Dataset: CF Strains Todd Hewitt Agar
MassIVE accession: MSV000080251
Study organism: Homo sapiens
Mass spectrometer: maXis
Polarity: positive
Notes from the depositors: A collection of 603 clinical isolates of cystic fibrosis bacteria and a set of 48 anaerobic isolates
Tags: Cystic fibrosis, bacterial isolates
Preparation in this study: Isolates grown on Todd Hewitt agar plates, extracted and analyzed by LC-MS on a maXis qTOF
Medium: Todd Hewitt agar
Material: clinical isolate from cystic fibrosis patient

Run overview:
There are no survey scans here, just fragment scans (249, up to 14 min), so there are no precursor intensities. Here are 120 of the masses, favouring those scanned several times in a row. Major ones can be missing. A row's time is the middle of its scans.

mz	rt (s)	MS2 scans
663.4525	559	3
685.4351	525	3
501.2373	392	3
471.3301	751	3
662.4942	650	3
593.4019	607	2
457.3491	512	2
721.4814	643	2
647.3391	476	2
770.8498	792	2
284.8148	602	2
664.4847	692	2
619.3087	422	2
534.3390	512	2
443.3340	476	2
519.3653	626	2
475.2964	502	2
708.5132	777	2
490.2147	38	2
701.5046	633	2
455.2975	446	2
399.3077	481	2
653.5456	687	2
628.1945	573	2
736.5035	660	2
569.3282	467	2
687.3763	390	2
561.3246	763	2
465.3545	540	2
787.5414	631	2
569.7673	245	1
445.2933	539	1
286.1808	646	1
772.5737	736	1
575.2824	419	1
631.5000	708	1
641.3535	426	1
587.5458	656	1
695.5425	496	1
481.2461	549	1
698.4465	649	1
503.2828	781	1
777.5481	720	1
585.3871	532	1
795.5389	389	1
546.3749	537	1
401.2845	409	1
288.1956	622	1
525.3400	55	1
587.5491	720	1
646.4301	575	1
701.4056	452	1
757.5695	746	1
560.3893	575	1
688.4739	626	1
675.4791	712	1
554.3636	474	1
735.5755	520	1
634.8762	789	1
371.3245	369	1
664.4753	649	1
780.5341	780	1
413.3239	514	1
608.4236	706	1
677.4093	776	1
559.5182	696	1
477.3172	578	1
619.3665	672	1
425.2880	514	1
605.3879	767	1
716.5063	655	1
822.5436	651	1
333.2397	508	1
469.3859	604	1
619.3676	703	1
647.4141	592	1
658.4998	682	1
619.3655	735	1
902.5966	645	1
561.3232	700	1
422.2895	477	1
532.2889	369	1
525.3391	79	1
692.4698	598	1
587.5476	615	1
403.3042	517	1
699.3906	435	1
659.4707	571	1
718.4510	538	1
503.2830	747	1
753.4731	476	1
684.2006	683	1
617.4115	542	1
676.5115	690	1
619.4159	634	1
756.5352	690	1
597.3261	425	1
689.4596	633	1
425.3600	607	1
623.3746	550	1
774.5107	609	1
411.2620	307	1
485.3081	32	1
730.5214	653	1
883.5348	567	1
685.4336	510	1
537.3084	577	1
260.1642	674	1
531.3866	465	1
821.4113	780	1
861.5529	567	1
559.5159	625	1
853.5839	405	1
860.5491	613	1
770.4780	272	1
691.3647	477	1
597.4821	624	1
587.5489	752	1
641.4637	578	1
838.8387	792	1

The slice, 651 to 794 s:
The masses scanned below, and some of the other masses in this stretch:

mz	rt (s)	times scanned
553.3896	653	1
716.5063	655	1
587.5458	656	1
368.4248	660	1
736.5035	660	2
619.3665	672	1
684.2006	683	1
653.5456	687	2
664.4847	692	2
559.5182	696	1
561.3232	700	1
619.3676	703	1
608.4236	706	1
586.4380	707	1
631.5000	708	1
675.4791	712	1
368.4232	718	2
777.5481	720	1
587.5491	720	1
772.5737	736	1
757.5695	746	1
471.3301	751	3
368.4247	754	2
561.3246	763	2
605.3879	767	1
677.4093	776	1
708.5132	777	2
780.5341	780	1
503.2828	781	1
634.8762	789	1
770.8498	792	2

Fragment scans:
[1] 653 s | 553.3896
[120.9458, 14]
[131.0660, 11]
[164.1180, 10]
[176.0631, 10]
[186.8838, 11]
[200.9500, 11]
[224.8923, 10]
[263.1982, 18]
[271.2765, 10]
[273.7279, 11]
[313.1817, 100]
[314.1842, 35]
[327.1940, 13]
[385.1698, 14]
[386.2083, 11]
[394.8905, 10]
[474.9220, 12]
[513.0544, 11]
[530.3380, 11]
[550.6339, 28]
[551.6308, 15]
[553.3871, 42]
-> Ion formula probably C33H54NaO5+. A better scan would help confirm this.

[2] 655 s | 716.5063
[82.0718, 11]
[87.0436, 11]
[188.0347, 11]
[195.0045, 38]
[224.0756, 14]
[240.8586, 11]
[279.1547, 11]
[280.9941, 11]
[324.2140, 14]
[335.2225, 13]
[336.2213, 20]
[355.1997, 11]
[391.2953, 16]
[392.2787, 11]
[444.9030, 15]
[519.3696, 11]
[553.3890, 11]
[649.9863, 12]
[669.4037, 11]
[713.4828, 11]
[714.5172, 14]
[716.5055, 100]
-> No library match. Formula: undetermined. Small ions: 87.0436 C4H7O2+.

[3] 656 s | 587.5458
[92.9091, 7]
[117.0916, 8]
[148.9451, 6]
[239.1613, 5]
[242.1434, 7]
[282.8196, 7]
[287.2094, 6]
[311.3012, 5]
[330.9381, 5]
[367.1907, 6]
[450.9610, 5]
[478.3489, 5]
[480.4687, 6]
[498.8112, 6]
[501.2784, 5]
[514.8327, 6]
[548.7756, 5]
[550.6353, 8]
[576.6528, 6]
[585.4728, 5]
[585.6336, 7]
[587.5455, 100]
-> Ion formula probably C36H72N2NaO2+. Another ion of the same compound would help confirm this.

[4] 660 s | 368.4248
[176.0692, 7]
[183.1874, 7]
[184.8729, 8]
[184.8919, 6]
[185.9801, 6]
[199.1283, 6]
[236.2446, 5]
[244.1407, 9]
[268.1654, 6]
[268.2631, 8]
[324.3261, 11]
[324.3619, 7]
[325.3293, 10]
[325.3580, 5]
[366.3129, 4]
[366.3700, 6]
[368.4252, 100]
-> Ion formula probably C25H54N+. A better scan would help confirm this.

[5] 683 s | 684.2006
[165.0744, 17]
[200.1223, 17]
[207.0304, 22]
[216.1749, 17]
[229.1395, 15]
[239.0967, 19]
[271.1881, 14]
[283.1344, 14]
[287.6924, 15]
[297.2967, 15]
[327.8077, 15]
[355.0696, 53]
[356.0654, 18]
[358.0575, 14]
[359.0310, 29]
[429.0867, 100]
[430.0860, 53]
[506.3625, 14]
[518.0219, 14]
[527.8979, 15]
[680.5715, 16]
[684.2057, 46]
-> Reads as siloxane background ion. A better scan would help confirm this.

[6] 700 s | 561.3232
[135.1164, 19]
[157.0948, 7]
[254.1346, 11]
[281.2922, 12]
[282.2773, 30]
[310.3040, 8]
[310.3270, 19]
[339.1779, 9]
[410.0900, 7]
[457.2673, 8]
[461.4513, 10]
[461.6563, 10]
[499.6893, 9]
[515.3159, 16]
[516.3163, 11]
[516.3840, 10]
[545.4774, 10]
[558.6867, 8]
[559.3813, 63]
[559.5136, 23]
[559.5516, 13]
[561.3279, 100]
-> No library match. Formula: undetermined. Precursor loses CH2O2 to 515.3159. Small ions: 135.1164 C10H15+.

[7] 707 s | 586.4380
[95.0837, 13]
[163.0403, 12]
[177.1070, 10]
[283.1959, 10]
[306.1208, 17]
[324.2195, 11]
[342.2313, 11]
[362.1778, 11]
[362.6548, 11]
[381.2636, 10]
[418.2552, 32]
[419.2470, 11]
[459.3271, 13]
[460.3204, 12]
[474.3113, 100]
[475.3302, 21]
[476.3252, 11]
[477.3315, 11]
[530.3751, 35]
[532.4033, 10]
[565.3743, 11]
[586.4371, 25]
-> Ion formula probably C38H56N3O2+. A better scan would help confirm this.
Annotated peaks: 586.4371 C38H56N3O2+ (precursor); 530.3751 C34H48N3O2+; 476.3252 C30H42N3O2+; 475.3302 C31H43N2O2+; 474.3113 C30H40N3O2+; 460.3204 C31H42NO2+; 459.3271 C32H43O2+; 306.1208 C18H16N3O2+

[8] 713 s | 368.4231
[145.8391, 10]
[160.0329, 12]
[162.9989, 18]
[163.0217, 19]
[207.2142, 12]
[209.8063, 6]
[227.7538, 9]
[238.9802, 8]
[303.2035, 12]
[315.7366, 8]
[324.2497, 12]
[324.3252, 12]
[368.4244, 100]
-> Ion formula probably C25H54N+. A better scan would help confirm this.

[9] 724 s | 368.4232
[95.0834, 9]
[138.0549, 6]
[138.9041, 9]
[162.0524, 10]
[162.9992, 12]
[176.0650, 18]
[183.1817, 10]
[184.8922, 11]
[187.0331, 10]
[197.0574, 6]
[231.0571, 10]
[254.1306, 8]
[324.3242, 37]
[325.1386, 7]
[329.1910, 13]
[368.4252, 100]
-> Ion formula probably C25H54N+. A better scan would help confirm this. Some main peaks are unassigned, so the spectrum may be mixed.

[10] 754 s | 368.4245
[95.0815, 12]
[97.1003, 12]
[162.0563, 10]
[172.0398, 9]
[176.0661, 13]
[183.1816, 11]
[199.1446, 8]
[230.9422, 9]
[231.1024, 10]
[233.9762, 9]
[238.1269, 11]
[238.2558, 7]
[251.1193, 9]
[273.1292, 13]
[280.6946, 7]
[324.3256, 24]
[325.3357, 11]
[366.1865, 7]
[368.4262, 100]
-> Ion formula probably C25H54N+. A better scan would help confirm this. Some main peaks are unassigned, so the spectrum may be mixed.

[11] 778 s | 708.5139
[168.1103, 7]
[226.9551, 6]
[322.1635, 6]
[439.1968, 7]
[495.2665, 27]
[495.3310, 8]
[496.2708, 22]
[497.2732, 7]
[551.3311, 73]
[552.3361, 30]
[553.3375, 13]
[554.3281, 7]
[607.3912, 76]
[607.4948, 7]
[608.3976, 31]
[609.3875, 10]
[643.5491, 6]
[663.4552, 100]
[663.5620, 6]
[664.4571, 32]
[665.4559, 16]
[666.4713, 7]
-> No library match. Formula candidates: C37H75NO9P+ 0.16. Precursor loses C2H7N to 663.4552.

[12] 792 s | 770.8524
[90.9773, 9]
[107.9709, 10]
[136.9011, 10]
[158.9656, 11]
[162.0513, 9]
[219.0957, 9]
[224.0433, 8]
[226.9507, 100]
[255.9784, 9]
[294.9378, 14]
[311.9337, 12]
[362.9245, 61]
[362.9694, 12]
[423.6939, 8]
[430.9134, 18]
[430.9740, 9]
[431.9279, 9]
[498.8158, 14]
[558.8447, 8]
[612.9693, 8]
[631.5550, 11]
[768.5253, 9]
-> Reads as salt cluster ion. A better scan would help confirm this.

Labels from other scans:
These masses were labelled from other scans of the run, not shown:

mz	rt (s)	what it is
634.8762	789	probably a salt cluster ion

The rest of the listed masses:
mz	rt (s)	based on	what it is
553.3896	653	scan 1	tentatively C33H54NaO5+
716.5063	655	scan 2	unknown
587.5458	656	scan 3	tentatively C36H72N2NaO2+
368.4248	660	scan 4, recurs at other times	tentatively C25H54N+ (perhaps background, or a peak's tail)
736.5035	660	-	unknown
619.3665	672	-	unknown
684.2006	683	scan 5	probably a siloxane background ion
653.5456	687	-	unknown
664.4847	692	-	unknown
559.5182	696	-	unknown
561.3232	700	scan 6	unknown
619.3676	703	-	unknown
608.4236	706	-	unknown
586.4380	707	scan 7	tentatively C38H56N3O2+
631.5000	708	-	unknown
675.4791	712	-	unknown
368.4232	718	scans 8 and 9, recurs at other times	tentatively C25H54N+ (perhaps background, or a peak's tail)
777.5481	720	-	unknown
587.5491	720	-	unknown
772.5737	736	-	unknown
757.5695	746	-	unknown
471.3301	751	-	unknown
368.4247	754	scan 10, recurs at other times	tentatively C25H54N+ (the spectrum may be mixed) (perhaps background, or a peak's tail)
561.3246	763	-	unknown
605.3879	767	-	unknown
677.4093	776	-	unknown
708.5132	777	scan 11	unknown
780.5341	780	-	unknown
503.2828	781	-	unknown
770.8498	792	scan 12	probably a salt cluster ion